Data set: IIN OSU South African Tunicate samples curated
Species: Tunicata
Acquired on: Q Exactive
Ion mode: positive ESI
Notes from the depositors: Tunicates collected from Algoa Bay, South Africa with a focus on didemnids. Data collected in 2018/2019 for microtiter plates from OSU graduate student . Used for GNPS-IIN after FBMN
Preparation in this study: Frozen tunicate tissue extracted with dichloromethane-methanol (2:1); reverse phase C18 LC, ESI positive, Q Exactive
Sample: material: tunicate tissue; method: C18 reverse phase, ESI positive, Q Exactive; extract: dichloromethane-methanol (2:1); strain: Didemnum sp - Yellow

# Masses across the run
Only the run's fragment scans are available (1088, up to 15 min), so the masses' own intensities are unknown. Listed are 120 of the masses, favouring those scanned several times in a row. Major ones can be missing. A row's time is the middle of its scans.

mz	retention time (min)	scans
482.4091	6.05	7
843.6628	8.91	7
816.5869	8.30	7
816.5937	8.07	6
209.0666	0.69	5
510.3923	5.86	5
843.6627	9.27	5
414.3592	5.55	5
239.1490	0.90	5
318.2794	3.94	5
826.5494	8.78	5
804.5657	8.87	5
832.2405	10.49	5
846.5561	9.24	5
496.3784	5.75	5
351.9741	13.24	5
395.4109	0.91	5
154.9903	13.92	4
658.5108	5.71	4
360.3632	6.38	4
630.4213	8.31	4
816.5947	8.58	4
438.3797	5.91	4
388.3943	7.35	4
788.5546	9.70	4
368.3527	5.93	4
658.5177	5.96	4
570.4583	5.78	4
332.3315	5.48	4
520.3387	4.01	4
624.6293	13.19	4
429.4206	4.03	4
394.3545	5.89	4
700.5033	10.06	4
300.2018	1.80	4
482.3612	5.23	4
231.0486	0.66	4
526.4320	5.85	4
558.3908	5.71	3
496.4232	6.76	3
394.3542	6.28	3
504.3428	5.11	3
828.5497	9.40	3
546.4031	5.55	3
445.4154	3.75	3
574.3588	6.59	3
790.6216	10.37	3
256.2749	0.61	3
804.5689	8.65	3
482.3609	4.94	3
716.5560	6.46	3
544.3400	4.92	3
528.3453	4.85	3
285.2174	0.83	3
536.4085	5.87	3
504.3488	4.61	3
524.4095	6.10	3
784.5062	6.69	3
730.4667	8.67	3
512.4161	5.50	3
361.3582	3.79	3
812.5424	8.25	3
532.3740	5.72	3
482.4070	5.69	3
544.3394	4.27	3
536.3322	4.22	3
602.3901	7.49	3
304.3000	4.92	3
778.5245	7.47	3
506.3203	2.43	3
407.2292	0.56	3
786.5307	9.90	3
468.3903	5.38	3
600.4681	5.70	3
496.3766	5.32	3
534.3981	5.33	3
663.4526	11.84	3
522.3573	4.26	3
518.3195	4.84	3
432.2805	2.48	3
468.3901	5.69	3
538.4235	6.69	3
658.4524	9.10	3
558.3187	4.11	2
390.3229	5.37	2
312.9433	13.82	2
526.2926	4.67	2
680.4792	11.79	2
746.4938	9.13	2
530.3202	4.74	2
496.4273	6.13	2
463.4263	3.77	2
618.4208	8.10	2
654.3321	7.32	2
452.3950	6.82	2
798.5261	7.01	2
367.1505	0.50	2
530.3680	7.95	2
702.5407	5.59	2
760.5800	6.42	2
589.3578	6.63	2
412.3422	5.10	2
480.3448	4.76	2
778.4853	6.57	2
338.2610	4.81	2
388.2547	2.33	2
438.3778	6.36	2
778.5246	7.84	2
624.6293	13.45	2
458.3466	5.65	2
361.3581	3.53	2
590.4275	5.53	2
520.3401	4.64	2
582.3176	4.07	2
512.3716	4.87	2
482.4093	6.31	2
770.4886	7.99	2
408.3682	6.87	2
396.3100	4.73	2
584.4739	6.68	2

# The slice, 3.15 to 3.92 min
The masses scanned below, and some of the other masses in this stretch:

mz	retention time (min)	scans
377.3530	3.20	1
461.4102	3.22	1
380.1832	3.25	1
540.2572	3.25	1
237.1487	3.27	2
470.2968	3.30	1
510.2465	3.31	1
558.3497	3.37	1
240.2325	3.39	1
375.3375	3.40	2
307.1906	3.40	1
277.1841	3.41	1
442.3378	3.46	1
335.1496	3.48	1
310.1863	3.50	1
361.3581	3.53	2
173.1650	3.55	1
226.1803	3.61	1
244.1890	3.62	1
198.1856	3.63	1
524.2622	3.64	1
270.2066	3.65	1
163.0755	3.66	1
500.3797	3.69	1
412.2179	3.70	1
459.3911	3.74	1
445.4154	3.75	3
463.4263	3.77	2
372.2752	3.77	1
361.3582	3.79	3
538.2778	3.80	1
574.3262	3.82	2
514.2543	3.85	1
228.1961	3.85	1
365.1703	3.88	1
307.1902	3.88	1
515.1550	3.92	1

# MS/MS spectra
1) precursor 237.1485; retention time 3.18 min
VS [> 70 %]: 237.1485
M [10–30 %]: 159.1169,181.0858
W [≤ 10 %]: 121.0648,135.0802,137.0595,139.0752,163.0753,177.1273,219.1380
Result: Composition C14H21O3+; not identified further.
Fragment ions:
- 237.1485 precursor
- 219.1380 C14H19O2+ (H2O lost)
- 181.0858 C10H13O3+ (C4H8 lost)
- 177.1273 C12H17O+ (C2H4O2 lost)
- 163.0753 C10H11O2+ (C4H10O lost)
- 159.1169 C12H15+ (C2H6O3 lost)
- 139.0752 C8H11O2+ (C6H10O lost)
- 137.0595 C8H9O2+ (C6H12O lost)
- 135.0802 C9H11O+ (C5H10O2 lost)
- 121.0648 C8H9O+ (C6H12O2 lost)

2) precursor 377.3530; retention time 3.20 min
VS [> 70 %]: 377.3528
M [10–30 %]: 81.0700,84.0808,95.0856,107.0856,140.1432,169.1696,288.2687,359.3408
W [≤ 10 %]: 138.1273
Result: Ion C24H45N2O+, likely [M+H]+ of C24H44N2O; structure open.
Fragment ions:
- 377.3528 precursor
- 359.3408 C24H43N2+ (H2O lost)
- 288.2687 C20H34N+ (C4H11NO lost)
- 169.1696 C10H21N2+
- 140.1432 C9H18N+
- 138.1273 C9H16N+
- 107.0856 C8H11+
- 95.0856 C7H11+
- 84.0808 C5H10N+
- 81.0700 C6H9+

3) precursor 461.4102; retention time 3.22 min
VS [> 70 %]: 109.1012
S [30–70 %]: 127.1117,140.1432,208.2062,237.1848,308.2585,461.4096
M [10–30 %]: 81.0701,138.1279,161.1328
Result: Tentative composition C29H53N2O2+.
Fragment ions:
- 461.4096 precursor
- 308.2585 C19H34NO2+ (C10H19N lost)
- 237.1848 C15H25O2+
- 208.2062 C14H26N+
- 161.1328 C12H17+
- 140.1432 C9H18N+
- 138.1279 C9H16N+
- 127.1117 C8H15O+
- 109.1012 C8H13+
- 81.0701 C6H9+

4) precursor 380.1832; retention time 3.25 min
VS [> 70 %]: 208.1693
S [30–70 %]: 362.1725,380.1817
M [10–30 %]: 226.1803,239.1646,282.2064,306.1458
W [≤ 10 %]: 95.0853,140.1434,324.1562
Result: Neutral losses: H2O to 362.1725, H3PO4 to 282.2064, C2H8NO4P to 239.1646. Formula candidates: C16H31NO7P+, score 0.66; C17H31ClNO6+, score 0.11; C21H27NNaO4+, score 0.09. If right, neutral C16H30NO7P, [M+H]+. If C16H31NO7P+: fragment formulas: 362.1725 C16H29NO6P+, 324.1562 C13H27NO6P+, 306.1458 C13H25NO5P+, 282.2064 C16H28NO3+, 239.1646 C14H23O3+, 226.1803 C13H24NO2+, 208.1693 C13H22NO+, 140.1434 C9H18N+, 95.0853 C7H11+. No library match.

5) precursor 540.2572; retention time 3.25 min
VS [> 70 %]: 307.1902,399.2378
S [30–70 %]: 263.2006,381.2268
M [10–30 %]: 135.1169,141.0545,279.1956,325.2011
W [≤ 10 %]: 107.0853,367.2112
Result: Neutral losses: C2H8NO4P to 399.2378. By mass alone: 141.0545 C7H9O3+, 135.1169 C10H15+, 107.0853 C8H11+. Formula candidates: C28H39NNaO8+, score 0.13. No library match.

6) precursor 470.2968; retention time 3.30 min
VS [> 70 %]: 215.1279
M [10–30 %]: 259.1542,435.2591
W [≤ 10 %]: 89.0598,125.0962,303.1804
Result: Ion C21H44NO10+, likely [M+NH4]+ of C21H40O10; structure open.
Fragment ions:
- 435.2591 C21H39O9+ (H2O + NH3 lost)
- 215.1279 C11H19O4+
- 125.0962 C8H13O+
- 89.0598 C4H9O2+
Ranked candidates for C21H40O10 [M+NH4]+:
- 0.21 O=C(O)CCCCCCCC(=O)OCCOCCOCCOCCOCCOCCO (in silico)
- 0.79 other

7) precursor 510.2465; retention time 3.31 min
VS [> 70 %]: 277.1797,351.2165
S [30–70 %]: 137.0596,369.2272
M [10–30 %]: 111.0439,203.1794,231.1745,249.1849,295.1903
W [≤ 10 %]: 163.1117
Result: Neutral losses: C2H8NO4P to 369.2272. Formula candidates: C22H41NO10P+, score 0.72; C27H37NNaO7+, score 0.21. If C22H41NO10P+: assigned product ions: 369.2272 C20H33O6+, 351.2165 C20H31O5+, 295.1903 C17H27O4+, 277.1797 C17H25O3+, 249.1849 C16H25O2+, 231.1745 C16H23O+, 203.1794 C15H23+, 163.1117 C11H15O+, 137.0596 C8H9O2+, 111.0439 C6H7O2+. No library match.

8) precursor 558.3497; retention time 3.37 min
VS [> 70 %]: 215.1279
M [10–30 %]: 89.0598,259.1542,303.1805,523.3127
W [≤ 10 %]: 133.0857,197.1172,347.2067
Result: Ion C25H52NO12+, likely [M+NH4]+ of C25H48O12; structure open.
Fragment ions:
- 523.3127 C25H47O11+ (H2O + NH3 lost)
- 303.1805 C15H27O6+
- 259.1542 C13H23O5+
- 215.1279 C11H19O4+
- 197.1172 C11H17O3+
- 133.0857 C6H13O3+
- 89.0598 C4H9O2+
Ranked candidates for C25H48O12 [M+NH4]+:
- 0.13 O=C(O)CCCCCCCC(=O)OCCOCCOCCOCCOCCOCCOCCOCCO (in silico)
- 0.09 O=C(CCCCCCCC(=O)OCCOCCOCCOCCO)OCCOCCOCCOCCO (in silico)
- 0.78 other

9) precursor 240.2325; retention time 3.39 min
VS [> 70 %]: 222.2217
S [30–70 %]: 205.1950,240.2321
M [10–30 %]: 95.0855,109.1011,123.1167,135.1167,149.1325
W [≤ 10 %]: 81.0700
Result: Composition C15H30NO+; not identified further.
Fragment ions:
- 240.2321 precursor
- 222.2217 C15H28N+ (H2O lost)
- 205.1950 C15H25+ (H2O + NH3 lost)
- 123.1167 C9H15+ (C6H15NO lost)
- 109.1011 C8H13+ (C7H17NO lost)
- 95.0855 C7H11+ (C8H19NO lost)
- 81.0700 C6H9+ (C9H21NO lost)

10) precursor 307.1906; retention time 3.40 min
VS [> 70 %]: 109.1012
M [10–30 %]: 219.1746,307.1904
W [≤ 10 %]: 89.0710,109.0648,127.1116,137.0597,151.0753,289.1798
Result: Composition C18H27O4+; not identified further.
Fragment ions:
- 307.1904 precursor
- 289.1798 C18H25O3+ (H2O lost)
- 219.1746 C15H23O+ (C3H4O3 lost)
- 151.0753 C9H11O2+ (C9H16O2 lost)
- 137.0597 C8H9O2+ (C10H18O2 lost)
- 127.1116 C8H15O+ (C10H12O3 lost)
- 109.1012 C8H13+ (C10H14O4 lost)
- 109.0648 C7H9O+ (C11H18O3 lost)

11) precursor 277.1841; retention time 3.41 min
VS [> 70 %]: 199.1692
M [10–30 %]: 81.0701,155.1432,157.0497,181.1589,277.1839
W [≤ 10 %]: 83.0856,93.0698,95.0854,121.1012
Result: By mass alone: 155.1432 C10H19O+, 83.0856 C6H11+. Formula candidates: C14H29O3S+, score 0.13. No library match.

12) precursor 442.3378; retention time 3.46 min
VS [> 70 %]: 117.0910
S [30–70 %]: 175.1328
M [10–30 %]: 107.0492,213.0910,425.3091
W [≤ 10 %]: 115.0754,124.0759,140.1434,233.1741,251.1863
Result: [M+NH4]+ of C21H44O8, probably PPG (7), CC(O)COC(C)COC(C)COC(C)COC(C)COC(C)COC(C)CO. Class: Organooxygen compounds.
Fragment ions:
- 425.3091 C21H45O8+ (NH3 lost)
- 251.1863 C12H27O5+ (C9H21NO3 lost)
- 233.1741 C12H25O4+
- 175.1328 C9H19O3+
- 117.0910 C6H13O2+
- 115.0754 C6H11O2+
- 107.0492 C7H7O+
Ranked candidates for C21H44O8 [M+NH4]+:
- 0.74 PPG (7), CC(O)COC(C)COC(C)COC(C)COC(C)COC(C)COC(C)CO
- 0.04 CC(O)COCC(C)OCC(C)OCC(C)OCC(C)OCC(C)OCC(C)O
- 0.22 other

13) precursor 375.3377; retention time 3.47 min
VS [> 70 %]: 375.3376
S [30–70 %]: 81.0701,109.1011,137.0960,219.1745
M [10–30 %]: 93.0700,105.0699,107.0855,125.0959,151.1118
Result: Ion C24H43N2O+, likely [M+H]+ of C24H42N2O; structure open.
Fragment ions:
- 375.3376 precursor
- 219.1745 C15H23O+ (C9H20N2 lost)
- 151.1118 C10H15O+
- 137.0960 C9H13O+
- 125.0959 C8H13O+
- 109.1011 C8H13+
- 107.0855 C8H11+
- 105.0699 C8H9+
- 93.0700 C7H9+
- 81.0701 C6H9+

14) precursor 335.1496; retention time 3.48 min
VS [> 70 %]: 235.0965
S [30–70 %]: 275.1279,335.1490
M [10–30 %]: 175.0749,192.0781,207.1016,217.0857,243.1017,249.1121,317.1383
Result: Composition C18H23O6+; not identified further.
Fragment ions:
- 335.1490 precursor
- 317.1383 C18H21O5+ (H2O lost)
- 275.1279 C16H19O4+ (C2H4O2 lost)
- 249.1121 C14H17O4+ (C4H6O2 lost)
- 243.1017 C15H15O3+ (C3H8O3 lost)
- 235.0965 C13H15O4+ (C5H8O2 lost)
- 217.0857 C13H13O3+ (C5H10O3 lost)
- 207.1016 C12H15O3+ (C6H8O3 lost)
- 192.0781 C11H12O3+•
- 175.0749 C11H11O2+ (C7H12O4 lost)

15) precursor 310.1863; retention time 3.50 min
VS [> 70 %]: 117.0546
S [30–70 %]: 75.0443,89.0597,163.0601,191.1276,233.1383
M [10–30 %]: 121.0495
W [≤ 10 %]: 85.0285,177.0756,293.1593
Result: Tentative composition C13H28NO7+.
Fragment ions:
- 293.1593 C13H25O7+ (NH3 lost)
- 233.1383 C11H21O5+ (C2H7NO2 lost)
- 191.1276 C9H19O4+ (C4H9NO3 lost)
- 177.0756 C7H13O5+ (C6H15NO2 lost)
- 163.0601 C6H11O5+ (C7H17NO2 lost)
- 121.0495 C4H9O4+ (C9H19NO3 lost)
- 117.0546 C5H9O3+ (C8H19NO4 lost)
- 89.0597 C4H9O2+
- 85.0285 C4H5O2+
- 75.0443 C3H7O2+

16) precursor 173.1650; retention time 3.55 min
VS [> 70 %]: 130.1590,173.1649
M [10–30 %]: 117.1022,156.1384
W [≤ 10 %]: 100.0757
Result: Ion C9H21N2O+, likely [M+H]+ of C9H20N2O; structure open. Class: Organic carbonic acids and derivatives.
Fragment ions:
- 173.1649 precursor
- 156.1384 C9H18NO+ (NH3 lost)
- 130.1590 C8H20N+ (HNCO lost)
- 117.1022 C5H13N2O+ (C4H8 lost)
- 100.0757 C5H10NO+ (C4H11N lost)
Ranked candidates for C9H20N2O [M+H]+:
- 0.46 1,1-dibutylurea, CCCCN(CCCC)C(N)=O
- 0.54 other

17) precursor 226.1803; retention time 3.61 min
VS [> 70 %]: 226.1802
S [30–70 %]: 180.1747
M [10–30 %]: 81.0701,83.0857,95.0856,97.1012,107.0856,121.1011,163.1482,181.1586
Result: Level 3: related to the [M+H-H2O]+ ion of Brassylic acid, O=C(O)CCCCCCCCCCCC(=O)O, with +HN -O (-0.9840 Da). Ion formula C13H24NO2+. The formula is firmer than the structure.
Fragment ions:
- 226.1802 precursor
- 181.1586 C12H21O+ (CH3NO lost)
- 180.1747 C12H22N+ (CH2O2 lost)
- 163.1482 C12H19+ (CH5NO2 lost)
- 121.1011 C9H13+ (C4H11NO2 lost)
- 107.0856 C8H11+ (C5H13NO2 lost)
- 97.1012 C7H13+ (C6H11NO2 lost)
- 95.0856 C7H11+ (C6H13NO2 lost)
- 83.0857 C6H11+ (C7H13NO2 lost)
- 81.0701 C6H9+ (C7H15NO2 lost)

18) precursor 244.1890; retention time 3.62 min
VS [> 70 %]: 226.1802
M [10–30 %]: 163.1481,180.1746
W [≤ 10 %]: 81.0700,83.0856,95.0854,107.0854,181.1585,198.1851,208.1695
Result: By mass alone: 95.0854 C7H11+, 83.0856 C6H11+, 81.0700 C6H9+. Formula: undetermined. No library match.

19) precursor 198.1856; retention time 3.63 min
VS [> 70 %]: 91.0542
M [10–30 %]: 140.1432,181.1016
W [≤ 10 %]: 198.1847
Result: Composition C12H24NO+; not identified further.
Fragment ions:
- 198.1847 precursor
- 140.1432 C9H18N+ (C3H6O lost)
- 91.0542 C7H7+
Ranked candidates for C12H23NO [M+H]+:
- 0.13 1-[1-(aminomethyl)cyclobutyl]-5-methylhexan-2-one, CC(C)CCC(=O)CC1(CN)CCC1
- 0.03 2-(1,3,3-trimethyl-2-oxabicyclo[2.2.2]octan-6-yl)ethanamine, CC1(C)OC2(C)CCC1CC2CCN
- 0.84 other

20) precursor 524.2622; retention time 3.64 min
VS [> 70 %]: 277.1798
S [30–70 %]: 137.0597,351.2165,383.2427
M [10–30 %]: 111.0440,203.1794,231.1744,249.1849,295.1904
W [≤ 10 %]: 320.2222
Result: Tentative composition C23H43NO10P+. This ion alone may not settle the call.
Fragment ions:
- 383.2427 C21H35O6+ (C2H8NO4P lost)
- 351.2165 C20H31O5+
- 320.2222 C19H30NO3+
- 295.1904 C17H27O4+
- 277.1798 C17H25O3+
- 249.1849 C16H25O2+
- 231.1744 C16H23O+
- 203.1794 C15H23+
- 137.0597 C8H9O2+
- 111.0440 C6H7O2+

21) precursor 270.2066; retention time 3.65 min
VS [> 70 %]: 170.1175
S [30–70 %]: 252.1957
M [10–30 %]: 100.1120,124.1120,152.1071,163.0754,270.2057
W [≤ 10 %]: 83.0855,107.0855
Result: Ion C15H28NO3+, likely [M+H]+ of C15H27NO3; structure open.
Fragment ions:
- 270.2057 precursor
- 252.1957 C15H26NO2+ (H2O lost)
- 170.1175 C9H16NO2+ (C6H12O lost)
- 152.1071 C9H14NO+ (C6H14O2 lost)
- 124.1120 C8H14N+ (C7H14O3 lost)
- 107.0855 C8H11+ (C7H17NO3 lost)
- 100.1120 C6H14N+ (C9H14O3 lost)
- 83.0855 C6H11+ (C9H17NO3 lost)

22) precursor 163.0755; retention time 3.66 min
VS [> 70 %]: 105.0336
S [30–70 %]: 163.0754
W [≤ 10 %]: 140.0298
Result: Ion C10H11O2+, likely [M+H]+ of C10H10O2; structure open.
Fragment ions:
- 163.0754 precursor
- 105.0336 C7H5O+ (C3H6O lost)
Ranked candidates for C10H10O2 [M+H]+:
- 0.36 Allyl benzoate, C=CCOC(=O)c1ccccc1
- 0.21 Benzoylacetone, CC(=O)CC(=O)c1ccccc1
- 0.13 1-(7-methoxycyclohepta-1,3,4,6-tetraen-1-yl)ethanone, COC1=CC=C=CC=C1C(C)=O
- 0.30 other

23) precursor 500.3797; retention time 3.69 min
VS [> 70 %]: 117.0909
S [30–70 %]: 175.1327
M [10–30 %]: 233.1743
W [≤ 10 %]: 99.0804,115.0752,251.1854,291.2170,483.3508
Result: [M+NH4]+ of C24H50O9, probably PPG (8), CC(O)COC(C)COC(C)COC(C)COC(C)COC(C)COC(C)COC(C)CO. Class: Organooxygen compounds.
Fragment ions:
- 483.3508 C24H51O9+ (NH3 lost)
- 251.1854 C12H27O5+
- 233.1743 C12H25O4+
- 175.1327 C9H19O3+
- 117.0909 C6H13O2+
- 115.0752 C6H11O2+
- 99.0804 C6H11O+
Ranked candidates for C24H50O9 [M+NH4]+:
- 0.76 PPG (8), CC(O)COC(C)COC(C)COC(C)COC(C)COC(C)COC(C)COC(C)CO
- 0.05 OCCCOCCCOCCCOCCCOCCCOCCCOCCCOCCCO
- 0.04 CC(O)COC(C)COC(C)COC(C)COCC(C)OCC(C)OCC(C)OCC(C)O
- 0.15 other

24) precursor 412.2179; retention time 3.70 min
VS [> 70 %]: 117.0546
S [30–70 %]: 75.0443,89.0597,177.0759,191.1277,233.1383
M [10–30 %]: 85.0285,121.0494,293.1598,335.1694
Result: Tentative composition C17H34NO10+.
Fragment ions:
- 335.1694 C15H27O8+ (C2H7NO2 lost)
- 293.1598 C13H25O7+ (C4H9NO3 lost)
- 233.1383 C11H21O5+ (C6H13NO5 lost)
- 191.1277 C9H19O4+
- 177.0759 C7H13O5+
- 121.0494 C4H9O4+
- 117.0546 C5H9O3+
- 89.0597 C4H9O2+
- 85.0285 C4H5O2+
- 75.0443 C3H7O2+

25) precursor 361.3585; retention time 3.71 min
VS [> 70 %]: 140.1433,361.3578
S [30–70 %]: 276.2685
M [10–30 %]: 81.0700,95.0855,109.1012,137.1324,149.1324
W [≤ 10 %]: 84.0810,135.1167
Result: Ion C24H45N2+, likely [M+H]+ of C24H44N2; structure open.
Fragment ions:
- 361.3578 precursor
- 276.2685 C19H34N+ (C5H11N lost)
- 149.1324 C11H17+
- 140.1433 C9H18N+
- 137.1324 C10H17+
- 135.1167 C10H15+
- 109.1012 C8H13+
- 95.0855 C7H11+
- 84.0810 C5H10N+
- 81.0700 C6H9+

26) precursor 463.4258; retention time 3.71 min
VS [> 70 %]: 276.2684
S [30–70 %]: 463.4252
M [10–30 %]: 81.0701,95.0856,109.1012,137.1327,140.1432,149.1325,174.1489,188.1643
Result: Ion C29H55N2O2+, likely [M+H]+ of C29H54N2O2; structure open.
Fragment ions:
- 463.4252 precursor
- 276.2684 C19H34N+ (C10H21NO2 lost)
- 188.1643 C10H22NO2+
- 174.1489 C9H20NO2+
- 149.1325 C11H17+
- 140.1432 C9H18N+
- 137.1327 C10H17+
- 109.1012 C8H13+
- 95.0856 C7H11+
- 81.0701 C6H9+

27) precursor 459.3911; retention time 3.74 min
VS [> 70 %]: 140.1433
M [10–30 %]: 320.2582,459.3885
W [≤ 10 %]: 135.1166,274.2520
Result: By mass alone: 140.1433 C9H18N+, 135.1166 C10H15+. Formula candidates: C24H51N4O4+, score 0.11. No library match.

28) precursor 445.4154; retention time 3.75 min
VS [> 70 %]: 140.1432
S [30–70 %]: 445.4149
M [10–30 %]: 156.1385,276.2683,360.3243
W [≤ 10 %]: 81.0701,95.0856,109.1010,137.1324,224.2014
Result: Ion C29H53N2O+, likely [M+H]+ of C29H52N2O; structure open.
Fragment ions:
- 445.4149 precursor
- 276.2683 C19H34N+ (C10H19NO lost)
- 224.2014 C14H26NO+
- 156.1385 C9H18NO+
- 140.1432 C9H18N+
- 137.1324 C10H17+
- 109.1010 C8H13+
- 95.0856 C7H11+
- 81.0701 C6H9+
Ranked candidates for C29H52N2O [M+H]+:
- 0.13 CC(C)=CCNCCCCN(CC=C(C)CO)CC1C(C)=CCC2C(C)(C)CCCC12C (in silico)
- 0.06 CC(C)=CCNCCCCN(CC=C(C)C)CC1C(C)=CCC2C(C)(C)C(O)CCC12C
- 0.03 CC(C)=CCNCCCC[N+]([O-])(CC=C(C)C)CC1C(C)=CCC2C(C)(C)CCCC12C (in silico)
- 0.03 CC(C)=CCNCCCCN(CC1OC1(C)C)CC1C(C)=CCC2C(C)(C)CCCC12C (in silico)
- 0.75 other

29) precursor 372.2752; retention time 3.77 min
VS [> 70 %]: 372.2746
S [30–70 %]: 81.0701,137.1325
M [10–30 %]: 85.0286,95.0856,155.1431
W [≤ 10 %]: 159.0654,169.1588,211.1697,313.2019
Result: Tentative composition C20H38NO5+. A better scan would help confirm this.
Fragment ions:
- 372.2746 precursor
- 313.2019 C17H29O5+ (C3H9N lost)
- 211.1697 C13H23O2+ (C7H15NO3 lost)
- 169.1588 C11H21O+
- 159.0654 C7H11O4+
- 155.1431 C10H19O+
- 137.1325 C10H17+
- 95.0856 C7H11+
- 85.0286 C4H5O2+
- 81.0701 C6H9+

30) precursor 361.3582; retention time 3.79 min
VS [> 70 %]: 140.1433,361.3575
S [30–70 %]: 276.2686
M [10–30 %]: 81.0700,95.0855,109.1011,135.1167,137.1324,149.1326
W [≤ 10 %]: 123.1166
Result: Ion C24H45N2+, likely [M+H]+ of C24H44N2; structure open.
Fragment ions:
- 361.3575 precursor
- 276.2686 C19H34N+ (C5H11N lost)
- 149.1326 C11H17+
- 140.1433 C9H18N+
- 137.1324 C10H17+
- 135.1167 C10H15+
- 123.1166 C9H15+
- 109.1011 C8H13+
- 95.0855 C7H11+
- 81.0700 C6H9+

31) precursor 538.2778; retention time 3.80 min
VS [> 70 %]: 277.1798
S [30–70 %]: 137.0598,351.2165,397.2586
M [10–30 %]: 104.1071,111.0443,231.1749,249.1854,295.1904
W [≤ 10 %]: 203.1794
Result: Neutral losses: C2H8NO4P to 397.2586. By mass alone: 111.0443 C6H7O2+, 104.1071 C5H14NO+. Formula candidates: C24H45NO10P+, score 0.40; C29H41NNaO7+, score 0.13. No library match.

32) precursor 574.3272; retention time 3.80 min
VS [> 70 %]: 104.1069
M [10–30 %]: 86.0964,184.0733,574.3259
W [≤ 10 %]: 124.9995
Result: Composition C26H54ClNO8P+; not identified further. Class: Glycerophospholipids.
Fragment ions:
- 574.3259 precursor
- 104.1069 C5H14NO+
- 86.0964 C5H12N+
Ranked candidates for C26H54ClNO8P [M]+:
- 0.14 CCCCCCCCC(O)C(Cl)CCCCCCCC(=O)OC(CO)CO[P+]([O-])(O)OCC[N+](C)(C)C
- 0.86 other

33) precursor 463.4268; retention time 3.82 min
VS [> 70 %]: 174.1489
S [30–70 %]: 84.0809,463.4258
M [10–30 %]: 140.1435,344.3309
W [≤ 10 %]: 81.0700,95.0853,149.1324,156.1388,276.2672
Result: Ion C29H55N2O2+, likely [M+H]+ of C29H54N2O2; structure open.
Fragment ions:
- 463.4258 precursor
- 344.3309 C24H42N+ (C5H13NO2 lost)
- 174.1489 C9H20NO2+
- 156.1388 C9H18NO+
- 149.1324 C11H17+
- 140.1435 C9H18N+
- 95.0853 C7H11+
- 84.0809 C5H10N+
- 81.0700 C6H9+

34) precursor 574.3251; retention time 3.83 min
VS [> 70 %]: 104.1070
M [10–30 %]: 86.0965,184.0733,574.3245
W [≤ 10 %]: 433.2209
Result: Composition C26H54ClNO8P+; not identified further. Class: Glycerophospholipids.
Fragment ions:
- 574.3245 precursor
- 104.1070 C5H14NO+
- 86.0965 C5H12N+
Ranked candidates for C26H54ClNO8P [M]+:
- 0.14 CCCCCCCCC(O)C(Cl)CCCCCCCC(=O)OC(CO)CO[P+]([O-])(O)OCC[N+](C)(C)C
- 0.86 other

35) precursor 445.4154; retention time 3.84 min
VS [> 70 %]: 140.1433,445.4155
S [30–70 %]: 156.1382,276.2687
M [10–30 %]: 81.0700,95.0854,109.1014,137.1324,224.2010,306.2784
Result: Ion C29H53N2O+, likely [M+H]+ of C29H52N2O; structure open.
Fragment ions:
- 445.4155 precursor
- 306.2784 C20H36NO+ (C9H17N lost)
- 276.2687 C19H34N+ (C10H19NO lost)
- 224.2010 C14H26NO+
- 156.1382 C9H18NO+
- 140.1433 C9H18N+
- 137.1324 C10H17+
- 109.1014 C8H13+
- 95.0854 C7H11+
- 81.0700 C6H9+

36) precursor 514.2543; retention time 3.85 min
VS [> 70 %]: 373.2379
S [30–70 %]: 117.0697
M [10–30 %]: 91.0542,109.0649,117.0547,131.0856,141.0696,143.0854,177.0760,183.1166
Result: By mass alone: 143.0854 C11H11+, 141.0696 C11H9+, 131.0856 C10H11+, 117.0697 C9H9+, 117.0547 C5H9O3+, 109.0649 C7H9O+, 91.0542 C7H7+. Formula candidates: C27H36N3O7+, score 0.10. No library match.

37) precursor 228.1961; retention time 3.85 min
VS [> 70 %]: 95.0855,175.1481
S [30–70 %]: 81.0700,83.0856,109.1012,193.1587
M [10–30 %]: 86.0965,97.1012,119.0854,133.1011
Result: Composition C13H26NO2+; not identified further. Class: Fatty Acyls.
Fragment ions:
- 193.1587 C13H21O+ (H2O + NH3 lost)
- 175.1481 C13H19+ (2 H2O + NH3 lost)
- 133.1011 C10H13+
- 119.0854 C9H11+
- 109.1012 C8H13+ (C5H13NO2 lost)
- 97.1012 C7H13+ (C6H13NO2 lost)
- 95.0855 C7H11+ (C6H15NO2 lost)
- 86.0965 C5H12N+ (C8H14O2 lost)
- 83.0856 C6H11+ (C7H15NO2 lost)
- 81.0700 C6H9+ (C7H17NO2 lost)

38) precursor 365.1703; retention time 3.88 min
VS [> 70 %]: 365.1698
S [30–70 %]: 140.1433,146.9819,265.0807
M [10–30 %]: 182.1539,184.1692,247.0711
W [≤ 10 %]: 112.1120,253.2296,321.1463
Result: Composition C14H31NaO7P+; not identified further. A better scan would help confirm this.

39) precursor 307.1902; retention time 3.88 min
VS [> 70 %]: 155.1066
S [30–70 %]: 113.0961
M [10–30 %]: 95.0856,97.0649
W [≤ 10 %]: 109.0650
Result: Ion C18H27O4+, likely [M+H]+ of C18H26O4; structure open. Class: Prenol lipids.
Fragment ions:
- 155.1066 C9H15O2+ (C9H12O2 lost)
- 113.0961 C7H13O+ (C11H14O3 lost)
- 109.0650 C7H9O+ (C11H18O3 lost)
- 97.0649 C6H9O+
- 95.0856 C7H11+
Ranked candidates for C18H26O4 [M+H]+:
- 0.46 CC(=O)C=CC=C(C)C(=O)CC12OC1(C)CC(O)CC2(C)C
- 0.03 CC(=O)C=CC=C(C)C(=O)CC12OC1(C)CCCC2(C)CO (in silico)
- 0.51 other

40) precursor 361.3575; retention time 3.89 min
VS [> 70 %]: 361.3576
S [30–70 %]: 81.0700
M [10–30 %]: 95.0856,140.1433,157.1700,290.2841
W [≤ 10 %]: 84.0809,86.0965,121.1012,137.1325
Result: Ion C24H45N2+, likely [M+H]+ of C24H44N2; structure open.
Fragment ions:
- 361.3576 precursor
- 290.2841 C20H36N+ (C4H9N lost)
- 157.1700 C9H21N2+
- 140.1433 C9H18N+
- 137.1325 C10H17+
- 121.1012 C9H13+
- 95.0856 C7H11+
- 86.0965 C5H12N+
- 84.0809 C5H10N+
- 81.0700 C6H9+
Ranked candidates for C24H44N2 [M+H]+:
- 0.21 CC(C)=CCCC(C)=CCCC(C)=CCN(CC=C(C)C)CCCCN (in silico)
- 0.79 other

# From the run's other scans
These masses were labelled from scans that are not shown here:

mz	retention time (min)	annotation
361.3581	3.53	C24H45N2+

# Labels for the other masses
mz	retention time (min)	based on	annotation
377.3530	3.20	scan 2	probably C24H44N2O [M+H]+
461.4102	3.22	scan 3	tentatively C29H53N2O2+
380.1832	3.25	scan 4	unassigned
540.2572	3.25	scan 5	unassigned
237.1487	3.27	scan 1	C14H21O3+
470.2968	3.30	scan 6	probably C21H40O10 [M+NH4]+
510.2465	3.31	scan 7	unassigned
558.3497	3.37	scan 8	probably C25H48O12 [M+NH4]+
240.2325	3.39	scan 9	C15H30NO+
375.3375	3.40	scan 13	probably C24H42N2O [M+H]+
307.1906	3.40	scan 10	C18H27O4+
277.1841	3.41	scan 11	unassigned
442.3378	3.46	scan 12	likely PPG (7), C21H44O8 [M+NH4]+, usually a lab contaminant
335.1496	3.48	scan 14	C18H23O6+
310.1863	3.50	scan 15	tentatively C13H28NO7+
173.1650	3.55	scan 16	probably C9H20N2O [M+H]+
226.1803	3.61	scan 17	C13H24NO2+
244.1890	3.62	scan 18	unassigned
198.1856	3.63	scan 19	C12H24NO+
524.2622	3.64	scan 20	tentatively C23H43NO10P+
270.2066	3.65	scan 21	probably C15H27NO3 [M+H]+
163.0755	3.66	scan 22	probably C10H10O2 [M+H]+
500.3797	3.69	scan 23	likely PPG (8), C24H50O9 [M+NH4]+, usually a lab contaminant
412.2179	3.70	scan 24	tentatively C17H34NO10+
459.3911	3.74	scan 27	unassigned
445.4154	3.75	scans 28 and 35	probably C29H52N2O [M+H]+
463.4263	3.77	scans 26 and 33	probably C29H54N2O2 [M+H]+
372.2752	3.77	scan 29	tentatively C20H38NO5+
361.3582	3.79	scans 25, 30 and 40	probably C24H44N2 [M+H]+
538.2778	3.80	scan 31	unassigned
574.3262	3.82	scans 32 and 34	C26H54ClNO8P+
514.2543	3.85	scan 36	unassigned
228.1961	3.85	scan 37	C13H26NO2+
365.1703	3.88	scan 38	probably C14H31NaO7P+
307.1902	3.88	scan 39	probably C18H26O4 [M+H]+
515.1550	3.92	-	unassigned